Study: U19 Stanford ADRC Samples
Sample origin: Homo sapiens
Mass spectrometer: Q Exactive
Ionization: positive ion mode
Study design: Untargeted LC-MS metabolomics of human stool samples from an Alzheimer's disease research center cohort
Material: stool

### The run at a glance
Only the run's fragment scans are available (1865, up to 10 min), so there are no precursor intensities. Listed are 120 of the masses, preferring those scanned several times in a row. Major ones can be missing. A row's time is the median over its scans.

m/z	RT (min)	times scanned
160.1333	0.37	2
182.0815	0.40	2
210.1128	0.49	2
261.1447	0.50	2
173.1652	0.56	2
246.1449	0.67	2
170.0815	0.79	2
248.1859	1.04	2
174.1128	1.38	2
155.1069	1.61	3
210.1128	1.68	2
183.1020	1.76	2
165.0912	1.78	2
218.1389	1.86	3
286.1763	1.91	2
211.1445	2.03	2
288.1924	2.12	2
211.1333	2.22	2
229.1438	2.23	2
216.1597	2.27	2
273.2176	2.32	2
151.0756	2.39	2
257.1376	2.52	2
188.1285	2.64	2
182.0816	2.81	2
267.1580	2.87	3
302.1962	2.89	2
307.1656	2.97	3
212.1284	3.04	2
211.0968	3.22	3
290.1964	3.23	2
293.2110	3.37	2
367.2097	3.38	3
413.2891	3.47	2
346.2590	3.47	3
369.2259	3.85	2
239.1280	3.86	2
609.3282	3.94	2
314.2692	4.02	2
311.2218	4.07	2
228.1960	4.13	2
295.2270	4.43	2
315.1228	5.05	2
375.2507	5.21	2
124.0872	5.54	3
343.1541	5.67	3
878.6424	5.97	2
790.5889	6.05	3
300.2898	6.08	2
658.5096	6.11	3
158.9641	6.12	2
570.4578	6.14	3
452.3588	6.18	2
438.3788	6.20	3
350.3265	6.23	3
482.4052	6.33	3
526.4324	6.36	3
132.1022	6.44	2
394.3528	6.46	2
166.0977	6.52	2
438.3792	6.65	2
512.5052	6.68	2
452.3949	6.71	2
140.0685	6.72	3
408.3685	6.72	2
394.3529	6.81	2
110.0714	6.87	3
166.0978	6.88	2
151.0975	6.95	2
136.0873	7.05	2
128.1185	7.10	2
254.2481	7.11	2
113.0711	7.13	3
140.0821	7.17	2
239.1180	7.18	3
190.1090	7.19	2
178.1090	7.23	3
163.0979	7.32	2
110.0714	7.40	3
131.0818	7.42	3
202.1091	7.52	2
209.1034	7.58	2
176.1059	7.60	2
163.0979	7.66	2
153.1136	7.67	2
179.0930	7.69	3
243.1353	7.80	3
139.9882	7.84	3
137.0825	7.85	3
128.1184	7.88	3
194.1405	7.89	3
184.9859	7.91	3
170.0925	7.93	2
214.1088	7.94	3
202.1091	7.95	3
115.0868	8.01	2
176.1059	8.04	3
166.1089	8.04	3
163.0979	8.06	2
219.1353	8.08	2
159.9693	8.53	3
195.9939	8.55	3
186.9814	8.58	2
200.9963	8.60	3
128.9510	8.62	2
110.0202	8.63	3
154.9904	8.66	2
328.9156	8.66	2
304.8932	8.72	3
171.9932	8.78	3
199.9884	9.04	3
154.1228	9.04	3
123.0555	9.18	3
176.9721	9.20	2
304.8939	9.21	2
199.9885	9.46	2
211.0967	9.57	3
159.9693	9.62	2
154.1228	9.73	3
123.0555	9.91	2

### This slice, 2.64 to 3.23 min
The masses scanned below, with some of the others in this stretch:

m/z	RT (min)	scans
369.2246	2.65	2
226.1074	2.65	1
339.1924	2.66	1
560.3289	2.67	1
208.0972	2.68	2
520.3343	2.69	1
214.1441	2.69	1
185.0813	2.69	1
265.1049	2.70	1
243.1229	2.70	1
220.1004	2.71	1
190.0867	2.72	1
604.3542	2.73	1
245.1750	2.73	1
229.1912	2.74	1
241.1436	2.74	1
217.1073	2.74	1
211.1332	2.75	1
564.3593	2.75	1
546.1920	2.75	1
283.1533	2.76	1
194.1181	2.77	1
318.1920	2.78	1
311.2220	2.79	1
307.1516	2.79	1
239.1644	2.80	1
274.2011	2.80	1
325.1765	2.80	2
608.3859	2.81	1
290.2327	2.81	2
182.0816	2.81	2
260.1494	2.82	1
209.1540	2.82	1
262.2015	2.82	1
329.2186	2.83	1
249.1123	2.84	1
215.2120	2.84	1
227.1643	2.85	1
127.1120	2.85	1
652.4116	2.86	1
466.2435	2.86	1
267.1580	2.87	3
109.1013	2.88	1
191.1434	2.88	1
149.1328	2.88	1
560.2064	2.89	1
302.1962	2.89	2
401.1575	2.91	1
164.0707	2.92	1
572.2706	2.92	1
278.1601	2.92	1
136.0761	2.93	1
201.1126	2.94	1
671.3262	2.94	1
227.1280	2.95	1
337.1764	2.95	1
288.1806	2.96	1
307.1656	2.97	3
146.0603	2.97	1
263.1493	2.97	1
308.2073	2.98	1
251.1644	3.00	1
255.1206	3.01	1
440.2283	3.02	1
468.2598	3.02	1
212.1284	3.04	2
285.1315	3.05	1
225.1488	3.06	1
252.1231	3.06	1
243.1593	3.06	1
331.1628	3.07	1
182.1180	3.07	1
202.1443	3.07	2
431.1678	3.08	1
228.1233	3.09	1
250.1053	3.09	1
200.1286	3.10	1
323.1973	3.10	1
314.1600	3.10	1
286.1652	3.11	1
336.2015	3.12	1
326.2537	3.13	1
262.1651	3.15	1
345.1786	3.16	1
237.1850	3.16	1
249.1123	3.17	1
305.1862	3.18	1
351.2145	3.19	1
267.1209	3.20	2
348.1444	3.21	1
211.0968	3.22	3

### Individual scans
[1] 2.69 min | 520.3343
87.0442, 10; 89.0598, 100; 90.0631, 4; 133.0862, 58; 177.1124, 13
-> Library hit: undecaethylene glycol; C22H46O12; [M+NH4]+; OCCOCCOCCOCCOCCOCCOCCOCCOCCOCCOCCO.
Annotated peaks: m/z 177.1124 C8H17O4+ (*CCOCCOCCOCCO) | m/z 133.0862 C6H13O3+ (*CCOCCOCCO) | m/z 89.0598 C4H9O2+ (*CCOCCO) | m/z 87.0442 C4H7O2+

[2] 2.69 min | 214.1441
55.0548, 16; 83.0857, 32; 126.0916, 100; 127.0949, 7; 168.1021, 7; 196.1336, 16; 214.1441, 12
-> Composition C11H20NO3+; not identified further.
Annotated peaks: m/z 214.1441 precursor | m/z 196.1336 C11H18NO2+ loss of H2O | m/z 168.1021 C9H14NO2+ loss of C2H6O | m/z 126.0916 C7H12NO+ loss of C4H8O2 | m/z 83.0857 C6H11+ | m/z 55.0548 C4H7+

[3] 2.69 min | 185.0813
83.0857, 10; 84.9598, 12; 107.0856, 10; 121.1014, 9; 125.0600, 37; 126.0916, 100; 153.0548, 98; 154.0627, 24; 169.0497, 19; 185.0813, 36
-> C9H13O4+; most likely C9H12O4 as [M+H]+. No structure assigned.
Possible structures for C9H12O4 [M+H]+ (probability): 2,4,5-trimethoxyphenol, COc1cc(OC)c(OC)cc1O, p=0.20 | 3,4,5-Trimethoxyphenol, COc1cc(O)cc(OC)c1OC, p=0.08 | none of these, p=0.72
Annotated peaks: m/z 185.0813 precursor | m/z 169.0497 C8H9O4+ loss of CH4 | m/z 154.0627 C8H10O3+• | m/z 153.0548 C8H9O3+ loss of CH4O | m/z 125.0600 C7H9O2+ loss of C2H4O2 | m/z 107.0856 C8H11+ loss of CH2O4 | m/z 83.0857 C6H11+

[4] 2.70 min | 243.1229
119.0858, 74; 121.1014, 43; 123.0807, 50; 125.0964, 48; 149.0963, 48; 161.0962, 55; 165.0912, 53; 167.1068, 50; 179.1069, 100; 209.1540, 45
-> C12H19O5+; most likely C12H18O5 as [M+H]+. No structure assigned.
Annotated peaks: m/z 179.1069 C11H15O2+ loss of CH2O2 + H2O | m/z 167.1068 C10H15O2+ loss of C2H4O3 | m/z 165.0912 C10H13O2+ loss of C2H6O3 | m/z 161.0962 C11H13O+ | m/z 149.0963 C10H13O+ loss of C2H6O4 | m/z 125.0964 C8H13O+ | m/z 123.0807 C8H11O+ | m/z 121.1014 C9H13+ | m/z 119.0858 C9H11+

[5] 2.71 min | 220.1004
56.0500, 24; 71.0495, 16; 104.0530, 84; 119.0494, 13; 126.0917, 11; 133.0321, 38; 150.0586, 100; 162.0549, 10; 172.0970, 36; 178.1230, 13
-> Tentative: Met-C4:0 (C9H17NO3S, [M+H]+), CCCC(=O)NC(CCSC)C(=O)O, or a close isomer.
Annotated peaks: m/z 172.0970 C8H14NO3+ loss of CH4S | m/z 150.0586 C5H12NO2S+ loss of C4H6O | m/z 133.0321 C5H9O2S+ loss of C4H9NO | m/z 126.0917 C7H12NO+ loss of C2H6O2S | m/z 104.0530 C4H10NS+ | m/z 71.0495 C4H7O+ | m/z 56.0500 C3H6N+

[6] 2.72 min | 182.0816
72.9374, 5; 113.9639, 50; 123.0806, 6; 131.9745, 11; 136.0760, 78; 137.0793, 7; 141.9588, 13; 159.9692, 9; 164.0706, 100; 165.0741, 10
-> C9H12NO3+; most likely C9H11NO3 as [M+H]+. No structure assigned.
Annotated peaks: m/z 164.0706 C9H10NO2+ loss of H2O | m/z 136.0760 C8H10NO+ loss of CH2O2 | m/z 123.0806 C8H11O+ loss of CHNO2

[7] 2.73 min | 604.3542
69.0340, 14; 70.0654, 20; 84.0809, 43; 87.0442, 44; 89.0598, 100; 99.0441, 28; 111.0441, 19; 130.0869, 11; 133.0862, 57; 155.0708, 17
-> Composition C26H54NO14+; not identified further.
Annotated peaks: m/z 155.0708 C8H11O3+ | m/z 133.0862 C6H13O3+ | m/z 111.0441 C6H7O2+ | m/z 99.0441 C5H7O2+ | m/z 89.0598 C4H9O2+ | m/z 87.0442 C4H7O2+ | m/z 69.0340 C4H5O+

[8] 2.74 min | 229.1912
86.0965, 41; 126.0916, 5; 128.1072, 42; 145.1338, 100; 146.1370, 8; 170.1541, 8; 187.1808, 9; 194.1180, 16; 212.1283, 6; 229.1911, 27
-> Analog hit: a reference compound | CCC(=O)NCCCCCNC(C)=O | [M+H]+ | delta +28.0313 | +C2H4. 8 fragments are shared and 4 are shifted. Formula C12H24N2O2, [M+H]+. The scaffold is a hypothesis.
Annotated peaks: m/z 229.1911 precursor | m/z 187.1808 C10H23N2O+ loss of C2H2O | m/z 170.1541 C10H20NO+ loss of C2H5NO | m/z 145.1338 C7H17N2O+ loss of C5H8O | m/z 128.1072 C7H14NO+ | m/z 86.0965 C5H12N+

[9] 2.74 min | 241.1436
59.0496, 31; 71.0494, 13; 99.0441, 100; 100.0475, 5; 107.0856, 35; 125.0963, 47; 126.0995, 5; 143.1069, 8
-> Composition C13H21O4+; not identified further.
Annotated peaks: m/z 143.1069 C8H15O2+ loss of C5H6O2 | m/z 125.0963 C8H13O+ | m/z 107.0856 C8H11+ | m/z 99.0441 C5H7O2+ | m/z 71.0494 C4H7O+ | m/z 59.0496 C3H7O+

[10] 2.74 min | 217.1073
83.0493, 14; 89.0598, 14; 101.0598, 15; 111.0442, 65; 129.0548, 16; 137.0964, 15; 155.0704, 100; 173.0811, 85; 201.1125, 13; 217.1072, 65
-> Composition C10H17O5+; not identified further.
Annotated peaks: m/z 217.1072 precursor | m/z 173.0811 C8H13O4+ loss of C2H4O | m/z 155.0704 C8H11O3+ loss of C2H6O2 | m/z 137.0964 C9H13O+ loss of CH4O4 | m/z 129.0548 C6H9O3+ loss of C4H8O2 | m/z 111.0442 C6H7O2+ | m/z 101.0598 C5H9O2+ | m/z 89.0598 C4H9O2+ | m/z 83.0493 C5H7O+

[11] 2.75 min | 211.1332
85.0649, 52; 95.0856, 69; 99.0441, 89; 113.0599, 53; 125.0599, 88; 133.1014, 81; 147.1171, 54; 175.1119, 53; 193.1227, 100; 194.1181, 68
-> Composition C12H19O3+; not identified further.
Annotated peaks: m/z 193.1227 C12H17O2+ loss of H2O | m/z 175.1119 C12H15O+ loss of 2 H2O | m/z 147.1171 C11H15+ loss of CH2O2 + H2O | m/z 133.1014 C10H13+ loss of C2H6O3 | m/z 125.0599 C7H9O2+ loss of C5H10O | m/z 113.0599 C6H9O2+ loss of C6H10O | m/z 99.0441 C5H7O2+ | m/z 95.0856 C7H11+ | m/z 85.0649 C5H9O+

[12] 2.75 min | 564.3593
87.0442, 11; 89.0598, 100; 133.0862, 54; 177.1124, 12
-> Level 3: C24H50O13 | [M+NH4]+ | dodecaethylene glycol or isomer | C(COCCOCCOCCOCCOCCO)OCCOCCOCCOCCOCCOCCO.
Annotated peaks: m/z 177.1124 C8H17O4+ | m/z 133.0862 C6H13O3+ | m/z 89.0598 C4H9O2+ | m/z 87.0442 C4H7O2+

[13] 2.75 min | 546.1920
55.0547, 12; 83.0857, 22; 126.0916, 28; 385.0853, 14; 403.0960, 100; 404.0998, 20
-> By mass alone: 126.0916 C7H12NO+, 83.0857 C6H11+, 55.0547 C4H7+.

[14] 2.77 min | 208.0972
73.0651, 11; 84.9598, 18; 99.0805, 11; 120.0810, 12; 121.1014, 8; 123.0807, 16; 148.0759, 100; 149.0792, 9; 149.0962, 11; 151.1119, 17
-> C11H14NO3+; most likely C11H13NO3 as [M+H]+. No structure assigned.
Annotated peaks: m/z 149.0962 C10H13O+ loss of CHNO2 | m/z 148.0759 C9H10NO+ loss of C2H4O2 | m/z 123.0807 C8H11O+ loss of C3H3NO2 | m/z 121.1014 C9H13+ loss of C2HNO3 | m/z 120.0810 C8H10N+ loss of C3H4O3 | m/z 99.0805 C6H11O+ | m/z 73.0651 C4H9O+

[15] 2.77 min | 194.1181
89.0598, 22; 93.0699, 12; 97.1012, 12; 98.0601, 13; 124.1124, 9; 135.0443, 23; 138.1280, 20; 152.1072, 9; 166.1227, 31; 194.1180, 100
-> Composition C11H16NO2+; not identified further. Possibly formed in the source.
Annotated peaks: m/z 194.1180 precursor | m/z 166.1227 C10H16NO+ loss of CO | m/z 152.1072 C9H14NO+ loss of C2H2O | m/z 138.1280 C9H16N+ loss of C2O2 | m/z 135.0443 C8H7O2+ loss of C3H9N | m/z 124.1124 C8H14N+ loss of C3H2O2 | m/z 98.0601 C5H8NO+ loss of C6H8O | m/z 97.1012 C7H13+ loss of C4H3NO2 | m/z 93.0699 C7H9+

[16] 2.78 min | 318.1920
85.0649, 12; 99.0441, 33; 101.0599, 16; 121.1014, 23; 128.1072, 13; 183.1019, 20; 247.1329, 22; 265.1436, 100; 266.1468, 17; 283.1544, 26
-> C15H28NO6+; most likely C15H24O6 as [M+NH4]+. No structure assigned.
Annotated peaks: m/z 283.1544 C15H23O5+ loss of H2O + NH3 | m/z 265.1436 C15H21O4+ loss of 2 H2O + NH3 | m/z 247.1329 C15H19O3+ | m/z 183.1019 C10H15O3+ | m/z 121.1014 C9H13+ | m/z 101.0599 C5H9O2+ | m/z 99.0441 C5H7O2+ | m/z 85.0649 C5H9O+

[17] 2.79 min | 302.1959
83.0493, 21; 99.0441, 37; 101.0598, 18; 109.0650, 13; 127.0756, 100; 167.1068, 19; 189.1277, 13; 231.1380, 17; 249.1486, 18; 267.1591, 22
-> C15H28NO5+; most likely C15H24O5 as [M+NH4]+. No structure assigned.
Possible structures for C15H24O5 [M+NH4]+ (probability): 14-hydroxypentadecane-2,5,8,11-tetrone, CC(=O)CCC(=O)CCC(=O)CCC(=O)CCC(C)O, p=0.15 | none of these, p=0.85
Annotated peaks: m/z 267.1591 C15H23O4+ loss of H2O + NH3 | m/z 249.1486 C15H21O3+ loss of 2 H2O + NH3 | m/z 231.1380 C15H19O2+ | m/z 189.1277 C13H17O+ | m/z 167.1068 C10H15O2+ | m/z 127.0756 C7H11O2+ | m/z 109.0650 C7H9O+ | m/z 101.0598 C5H9O2+ | m/z 99.0441 C5H7O2+ | m/z 83.0493 C5H7O+

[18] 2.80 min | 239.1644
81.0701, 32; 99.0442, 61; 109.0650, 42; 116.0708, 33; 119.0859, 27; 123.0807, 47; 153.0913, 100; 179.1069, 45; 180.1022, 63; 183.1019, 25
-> Neutral losses: C4H8 to 183.1019. By mass alone: 123.0807 C8H11O+, 119.0859 C9H11+, 109.0650 C7H9O+, 99.0442 C5H7O2+, 81.0701 C6H9+.

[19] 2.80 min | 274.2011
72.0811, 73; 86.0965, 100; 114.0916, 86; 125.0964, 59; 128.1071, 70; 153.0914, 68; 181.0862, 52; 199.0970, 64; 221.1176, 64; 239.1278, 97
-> Composition C14H28NO4+; not identified further.
Annotated peaks: m/z 125.0964 C8H13O+

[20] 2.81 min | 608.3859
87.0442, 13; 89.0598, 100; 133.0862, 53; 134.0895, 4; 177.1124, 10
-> Tentative: HO-PEG13-OH (C26H54O14, [M+NH4]+), OCCOCCOCCOCCOCCOCCOCCOCCOCCOCCOCCOCCOCCO, or a close isomer.
Annotated peaks: m/z 177.1124 C8H17O4+ | m/z 133.0862 C6H13O3+ | m/z 89.0598 C4H9O2+ | m/z 87.0442 C4H7O2+

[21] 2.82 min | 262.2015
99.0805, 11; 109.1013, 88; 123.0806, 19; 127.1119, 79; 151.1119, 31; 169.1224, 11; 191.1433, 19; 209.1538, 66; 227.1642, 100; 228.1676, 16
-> C13H28NO4+; most likely C13H24O4 as [M+NH4]+. No structure assigned.
Possible structures for C13H24O4 [M+NH4]+ (probability): CC(=O)CCC(O)C1(C)CCC(C(C)(C)O)O1, p=0.11 | none of these, p=0.89
Annotated peaks: m/z 227.1642 C13H23O3+ loss of H2O + NH3 | m/z 209.1538 C13H21O2+ loss of 2 H2O + NH3 | m/z 191.1433 C13H19O+ | m/z 169.1224 C10H17O2+ | m/z 151.1119 C10H15O+ | m/z 127.1119 C8H15O+ | m/z 123.0806 C8H11O+ | m/z 109.1013 C8H13+ | m/z 99.0805 C6H11O+

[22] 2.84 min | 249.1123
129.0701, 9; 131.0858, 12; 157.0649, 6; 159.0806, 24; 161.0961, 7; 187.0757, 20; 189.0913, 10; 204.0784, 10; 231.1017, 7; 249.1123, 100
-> Composition C14H17O4+; not identified further.
Annotated peaks: m/z 249.1123 precursor | m/z 231.1017 C14H15O3+ loss of H2O | m/z 204.0784 C12H12O3+• | m/z 189.0913 C12H13O2+ loss of C2H4O2 | m/z 187.0757 C12H11O2+ loss of C2H6O2 | m/z 161.0961 C11H13O+ loss of C3H4O3 | m/z 159.0806 C11H11O+ loss of C3H6O3 | m/z 157.0649 C11H9O+ loss of C3H8O3 | m/z 131.0858 C10H11+ | m/z 129.0701 C10H9+

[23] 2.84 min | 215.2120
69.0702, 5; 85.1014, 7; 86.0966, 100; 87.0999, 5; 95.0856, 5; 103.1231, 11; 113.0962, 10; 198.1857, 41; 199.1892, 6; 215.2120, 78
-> C12H27N2O+; most likely C12H26N2O as [M+H]+. No structure assigned.
Annotated peaks: m/z 215.2120 precursor | m/z 198.1857 C12H24NO+ loss of NH3 | m/z 113.0962 C7H13O+ | m/z 103.1231 C5H15N2+ | m/z 95.0856 C7H11+ | m/z 86.0966 C5H12N+ | m/z 85.1014 C6H13+ | m/z 69.0702 C5H9+

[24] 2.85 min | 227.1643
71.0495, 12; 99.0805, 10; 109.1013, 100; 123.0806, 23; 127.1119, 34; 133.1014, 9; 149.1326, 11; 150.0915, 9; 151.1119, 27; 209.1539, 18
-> Elutes with scan 21, and the two masses fit one molecule, C13H24O4, as [M+NH4]+ there and [M+H-H2O]+ here. That would make the ion C13H23O3+.
Annotated peaks: m/z 209.1539 C13H21O2+ loss of H2O | m/z 151.1119 C10H15O+ loss of C3H8O2 | m/z 149.1326 C11H17+ loss of C2H6O3 | m/z 133.1014 C10H13+ | m/z 127.1119 C8H15O+ | m/z 123.0806 C8H11O+ | m/z 109.1013 C8H13+ | m/z 99.0805 C6H11O+ | m/z 71.0495 C4H7O+

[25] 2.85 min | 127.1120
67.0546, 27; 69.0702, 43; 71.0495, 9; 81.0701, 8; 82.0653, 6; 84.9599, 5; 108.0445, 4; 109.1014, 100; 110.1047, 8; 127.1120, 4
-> Composition C8H15O+; not identified further.
Possible structures for C8H14O [M+H]+ (probability): sulcatone, CC(=O)CCC=C(C)C, p=0.17 | 5-Octen-2-one, CCC=CCCC(C)=O, p=0.05 | 5-Methyl-5-hepten-2-one, CC=C(C)CCC(C)=O, p=0.05 | none of these, p=0.73
Annotated peaks: m/z 127.1120 precursor | m/z 109.1014 C8H13+ loss of H2O | m/z 81.0701 C6H9+ loss of C2H6O | m/z 71.0495 C4H7O+ loss of C4H8 | m/z 69.0702 C5H9+ loss of C3H6O | m/z 67.0546 C5H7+ loss of C3H8O

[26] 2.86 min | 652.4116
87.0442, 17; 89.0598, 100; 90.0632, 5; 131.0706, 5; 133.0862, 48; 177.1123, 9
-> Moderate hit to HO-PEG14-OH, OCCOCCOCCOCCOCCOCCOCCOCCOCCOCCOCCOCCOCCOCCO; C28H58O15 as [M+NH4]+. The formula is firmer than the structure.
Annotated peaks: m/z 177.1123 C8H17O4+ | m/z 133.0862 C6H13O3+ | m/z 131.0706 C6H11O3+ | m/z 89.0598 C4H9O2+ | m/z 87.0442 C4H7O2+

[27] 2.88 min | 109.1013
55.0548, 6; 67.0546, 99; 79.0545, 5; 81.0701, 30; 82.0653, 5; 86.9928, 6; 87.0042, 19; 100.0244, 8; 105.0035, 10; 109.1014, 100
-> Composition C8H13+; not identified further.
Annotated peaks: m/z 109.1014 precursor | m/z 81.0701 C6H9+ loss of C2H4 | m/z 79.0545 C6H7+ loss of C2H6 | m/z 67.0546 C5H7+ loss of C3H6 | m/z 55.0548 C4H7+ loss of C4H6

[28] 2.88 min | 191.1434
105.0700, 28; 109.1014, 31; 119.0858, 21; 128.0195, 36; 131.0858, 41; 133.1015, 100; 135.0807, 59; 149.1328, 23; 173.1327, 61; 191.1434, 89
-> Composition C13H19O+; not identified further.
Annotated peaks: m/z 191.1434 precursor | m/z 173.1327 C13H17+ loss of H2O | m/z 149.1328 C11H17+ loss of C2H2O | m/z 135.0807 C9H11O+ loss of C4H8 | m/z 133.1015 C10H13+ loss of C3H6O | m/z 131.0858 C10H11+ loss of C3H8O | m/z 119.0858 C9H11+ loss of C4H8O | m/z 109.1014 C8H13+ loss of C5H6O | m/z 105.0700 C8H9+ loss of C5H10O

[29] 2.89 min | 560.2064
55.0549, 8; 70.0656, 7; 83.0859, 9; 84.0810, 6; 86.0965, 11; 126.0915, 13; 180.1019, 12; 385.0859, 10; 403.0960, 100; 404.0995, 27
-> By mass alone: 126.0915 C7H12NO+, 86.0965 C5H12N+, 84.0810 C5H10N+, 83.0859 C6H11+, 70.0656 C4H8N+, 55.0549 C4H7+.

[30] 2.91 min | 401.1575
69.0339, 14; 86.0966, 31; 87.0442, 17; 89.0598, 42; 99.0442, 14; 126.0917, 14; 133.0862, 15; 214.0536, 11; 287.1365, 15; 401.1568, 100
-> By mass alone: 133.0862 C6H13O3+, 126.0917 C7H12NO+, 99.0442 C5H7O2+, 89.0598 C4H9O2+, 87.0442 C4H7O2+, 86.0966 C5H12N+, 69.0339 C4H5O+. Commonly read as 133.0862 (polyethylene glycol unit), 89.0598 (polyethylene glycol unit), 86.0966 (leucine or isoleucine immonium), though other structures fit.

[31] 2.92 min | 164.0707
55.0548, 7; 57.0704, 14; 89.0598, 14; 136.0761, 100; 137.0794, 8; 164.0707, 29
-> Composition C9H10NO2+; not identified further.
Annotated peaks: m/z 164.0707 precursor | m/z 136.0761 C8H10NO+ loss of CO | m/z 55.0548 C4H7+

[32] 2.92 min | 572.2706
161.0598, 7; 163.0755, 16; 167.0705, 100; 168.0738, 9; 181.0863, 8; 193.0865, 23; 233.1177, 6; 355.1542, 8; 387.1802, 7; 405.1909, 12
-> Tentatively Ssioriside, COc1cc(CC(CO)C(COC2OCC(O)C(O)C2O)Cc2cc(OC)c(O)c(OC)c2)cc(OC)c1O or a related isomer (C27H38O12, [M+NH4]+). Likely class: Lignan glycosides.
Annotated peaks: m/z 405.1909 C22H29O7+ | m/z 233.1177 C14H17O3+ | m/z 193.0865 C11H13O3+ | m/z 181.0863 C10H13O3+ | m/z 167.0705 C9H11O3+ | m/z 163.0755 C10H11O2+ | m/z 161.0598 C10H9O2+

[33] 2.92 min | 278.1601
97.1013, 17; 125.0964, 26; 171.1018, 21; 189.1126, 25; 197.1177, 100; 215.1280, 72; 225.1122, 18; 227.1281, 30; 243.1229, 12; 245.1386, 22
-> C12H24NO6+; most likely C12H20O6 as [M+NH4]+. No structure assigned.
Possible structures for C12H20O6 [M+NH4]+ (probability): O=C(O)CCCCCCCC(=O)CC(O)C(=O)O (in silico), p=0.14 | 8-[(2S,4S)-2,4-dihydroxy-3-oxooxolan-2-yl]octanoic acid, O=C(O)CCCCCCCC1(O)OCC(O)C1=O, p=0.09 | none of these, p=0.77
Annotated peaks: m/z 243.1229 C12H19O5+ loss of H2O + NH3 | m/z 225.1122 C12H17O4+ loss of 2 H2O + NH3 | m/z 215.1280 C11H19O4+ loss of CH5NO2 | m/z 197.1177 C11H17O3+ | m/z 189.1126 C9H17O4+ loss of C3H7NO2 | m/z 171.1018 C9H15O3+ | m/z 125.0964 C8H13O+ | m/z 97.1013 C7H13+

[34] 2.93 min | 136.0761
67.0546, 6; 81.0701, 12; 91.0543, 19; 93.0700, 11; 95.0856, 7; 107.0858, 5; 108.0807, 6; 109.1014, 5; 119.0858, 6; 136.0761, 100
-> Composition C8H10NO+; not identified further.
Annotated peaks: m/z 136.0761 precursor | m/z 108.0807 C7H10N+ loss of CO | m/z 93.0700 C7H9+ loss of HNCO | m/z 91.0543 C7H7+ loss of CH3NO | m/z 81.0701 C6H9+ loss of C2HNO | m/z 67.0546 C5H7+ loss of C3H3NO

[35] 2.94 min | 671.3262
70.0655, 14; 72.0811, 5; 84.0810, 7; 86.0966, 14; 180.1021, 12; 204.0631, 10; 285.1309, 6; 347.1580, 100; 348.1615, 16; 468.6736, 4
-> By mass alone: 86.0966 C5H12N+, 84.0810 C5H10N+, 72.0811 C4H10N+, 70.0655 C4H8N+.

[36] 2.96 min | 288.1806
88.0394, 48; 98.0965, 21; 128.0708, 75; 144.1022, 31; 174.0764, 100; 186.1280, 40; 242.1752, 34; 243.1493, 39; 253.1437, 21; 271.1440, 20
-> C14H26NO5+; most likely C14H25NO5 as [M+H]+. No structure assigned.
Annotated peaks: m/z 253.1437 C14H21O4+ loss of H2O + NH3 | m/z 242.1752 C13H24NO3+ loss of CH2O2 | m/z 186.1280 C13H16N+ | m/z 174.0764 C7H12NO4+ | m/z 144.1022 C7H14NO2+ | m/z 128.0708 C6H10NO2+ | m/z 98.0965 C6H12N+ | m/z 88.0394 C3H6NO2+

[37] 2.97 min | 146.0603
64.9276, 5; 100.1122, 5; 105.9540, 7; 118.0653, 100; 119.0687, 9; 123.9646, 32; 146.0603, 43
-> Composition C9H8NO+; not identified further.
Annotated peaks: m/z 146.0603 precursor | m/z 118.0653 C8H8N+ loss of CO

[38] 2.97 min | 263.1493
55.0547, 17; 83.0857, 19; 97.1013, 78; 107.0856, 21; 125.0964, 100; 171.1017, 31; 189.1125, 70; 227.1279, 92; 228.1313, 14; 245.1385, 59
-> Neutral losses: H2O to 245.1385, 2 H2O to 227.1279, C6H12O6 to 83.0857. By mass alone: 171.1017 C9H15O3+, 125.0964 C8H13O+, 97.1013 C7H13+, 83.0857 C6H11+, 55.0547 C4H7+.

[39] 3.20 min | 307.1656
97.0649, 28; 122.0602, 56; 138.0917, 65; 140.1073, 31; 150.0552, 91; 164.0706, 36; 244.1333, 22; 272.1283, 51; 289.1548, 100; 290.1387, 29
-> Composition C16H23N2O4+; not identified further.
Annotated peaks: m/z 290.1387 C16H20NO4+ loss of NH3 | m/z 289.1548 C16H21N2O3+ loss of H2O | m/z 272.1283 C16H18NO3+ loss of H2O + NH3 | m/z 244.1333 C15H18NO2+ loss of CH5NO2 | m/z 164.0706 C9H10NO2+ | m/z 150.0552 C8H8NO2+ | m/z 140.1073 C8H14NO+ | m/z 138.0917 C8H12NO+ | m/z 122.0602 C7H8NO+ | m/z 97.0649 C6H9O+

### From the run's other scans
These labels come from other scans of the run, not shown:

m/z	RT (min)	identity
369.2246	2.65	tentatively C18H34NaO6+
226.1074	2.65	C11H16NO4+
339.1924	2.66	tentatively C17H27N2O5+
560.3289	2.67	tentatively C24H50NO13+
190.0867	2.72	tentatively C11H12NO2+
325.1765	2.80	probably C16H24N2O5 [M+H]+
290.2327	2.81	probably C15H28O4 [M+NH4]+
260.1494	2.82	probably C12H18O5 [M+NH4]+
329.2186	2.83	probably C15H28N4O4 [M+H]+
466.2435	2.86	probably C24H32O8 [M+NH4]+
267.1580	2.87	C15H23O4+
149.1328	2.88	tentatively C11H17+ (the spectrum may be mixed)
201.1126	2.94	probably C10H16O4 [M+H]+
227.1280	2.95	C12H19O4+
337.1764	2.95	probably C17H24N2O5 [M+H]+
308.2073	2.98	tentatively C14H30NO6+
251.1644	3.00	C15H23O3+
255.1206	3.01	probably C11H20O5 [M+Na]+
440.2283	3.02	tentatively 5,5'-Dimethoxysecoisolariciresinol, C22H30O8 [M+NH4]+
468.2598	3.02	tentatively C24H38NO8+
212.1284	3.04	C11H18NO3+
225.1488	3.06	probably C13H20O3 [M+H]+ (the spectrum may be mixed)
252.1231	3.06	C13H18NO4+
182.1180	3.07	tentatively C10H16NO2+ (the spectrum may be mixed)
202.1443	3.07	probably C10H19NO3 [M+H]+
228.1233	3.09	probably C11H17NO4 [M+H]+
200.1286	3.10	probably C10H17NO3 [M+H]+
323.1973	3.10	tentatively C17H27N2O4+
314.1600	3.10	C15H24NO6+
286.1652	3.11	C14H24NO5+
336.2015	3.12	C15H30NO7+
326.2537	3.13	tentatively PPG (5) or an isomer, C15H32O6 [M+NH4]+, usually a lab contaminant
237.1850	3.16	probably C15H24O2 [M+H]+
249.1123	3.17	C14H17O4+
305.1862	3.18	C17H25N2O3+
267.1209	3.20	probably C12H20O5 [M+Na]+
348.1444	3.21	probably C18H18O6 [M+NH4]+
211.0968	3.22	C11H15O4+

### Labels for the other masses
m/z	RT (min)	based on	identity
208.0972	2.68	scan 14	probably C11H13NO3 [M+H]+
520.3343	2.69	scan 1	putatively undecaethylene glycol, C22H46O12 [M+NH4]+, usually a lab contaminant
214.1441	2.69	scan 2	C11H20NO3+
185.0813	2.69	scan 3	probably C9H12O4 [M+H]+
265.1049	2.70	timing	probably [M+Na]+ of the molecule that gives 243.1229 (C12H18O5)
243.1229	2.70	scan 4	probably C12H18O5 [M+H]+
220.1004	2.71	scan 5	tentatively Met-C4:0 or an isomer, C9H17NO3S [M+H]+
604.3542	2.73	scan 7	C26H54NO14+
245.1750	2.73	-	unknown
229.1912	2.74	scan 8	probably C12H24N2O2 [M+H]+
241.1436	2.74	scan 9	C13H21O4+
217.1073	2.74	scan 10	C10H17O5+
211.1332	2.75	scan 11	C12H19O3+
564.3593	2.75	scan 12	tentatively dodecaethylene glycol or an isomer, C24H50O13 [M+NH4]+, usually a lab contaminant
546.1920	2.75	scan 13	unknown
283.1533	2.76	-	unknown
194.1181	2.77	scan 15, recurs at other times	C11H16NO2+ (perhaps background, or a peak's tail)
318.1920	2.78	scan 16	probably C15H24O6 [M+NH4]+
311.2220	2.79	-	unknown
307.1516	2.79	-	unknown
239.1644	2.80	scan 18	unknown
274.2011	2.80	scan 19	C14H28NO4+
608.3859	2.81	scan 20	tentatively HO-PEG13-OH or an isomer, C26H54O14 [M+NH4]+, usually a lab contaminant
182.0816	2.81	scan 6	probably C9H11NO3 [M+H]+
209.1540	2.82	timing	probably [M+H-2H2O]+ of the molecule that gives 262.2015 (C13H24O4)
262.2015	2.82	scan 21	probably C13H24O4 [M+NH4]+
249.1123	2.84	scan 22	C14H17O4+
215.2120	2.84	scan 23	probably C12H26N2O [M+H]+
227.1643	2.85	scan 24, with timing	probably [M+H-H2O]+ of the molecule that gives 262.2015 (C13H24O4)
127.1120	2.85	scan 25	C8H15O+
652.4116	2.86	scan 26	tentatively HO-PEG14-OH or an isomer, C28H58O15 [M+NH4]+, usually a lab contaminant
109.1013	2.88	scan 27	C8H13+
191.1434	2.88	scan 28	C13H19O+
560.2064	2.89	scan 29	unknown
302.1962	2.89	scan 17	probably C15H24O5 [M+NH4]+
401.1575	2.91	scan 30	unknown
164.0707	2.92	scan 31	C9H10NO2+
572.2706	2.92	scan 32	tentatively Ssioriside or an isomer, C27H38O12 [M+NH4]+
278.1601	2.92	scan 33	probably C12H20O6 [M+NH4]+
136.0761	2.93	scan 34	C8H10NO+
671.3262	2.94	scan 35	unknown
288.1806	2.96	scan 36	probably C14H25NO5 [M+H]+
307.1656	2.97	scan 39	C16H23N2O4+
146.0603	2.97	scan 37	C9H8NO+
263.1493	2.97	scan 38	unknown
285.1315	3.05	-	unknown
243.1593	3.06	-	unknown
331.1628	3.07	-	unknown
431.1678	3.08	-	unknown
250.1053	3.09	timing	probably [M+Na]+ of the molecule that gives 228.1233 (C11H17NO4)
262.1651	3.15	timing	probably [M+NH4]+ of the molecule that gives 267.1209 (C12H20O5)
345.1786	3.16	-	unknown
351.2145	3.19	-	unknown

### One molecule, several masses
- At 2.70 min, 2 masses probably come from one molecule, C12H18O5: 243.1229 [M+H]+ and 265.1049 [M+Na]+.
- At 2.82 min, 3 masses probably come from one molecule, C13H24O4: 262.2015 [M+NH4]+, 227.1643 [M+H-H2O]+ and 209.1540 [M+H-2H2O]+.
- At 3.09 min, 2 masses probably come from one molecule, C11H17NO4: 228.1233 [M+H]+ and 250.1053 [M+Na]+.
- At 3.20 min, 2 masses probably come from one molecule, C12H20O5: 267.1209 [M+Na]+ and 262.1651 [M+NH4]+.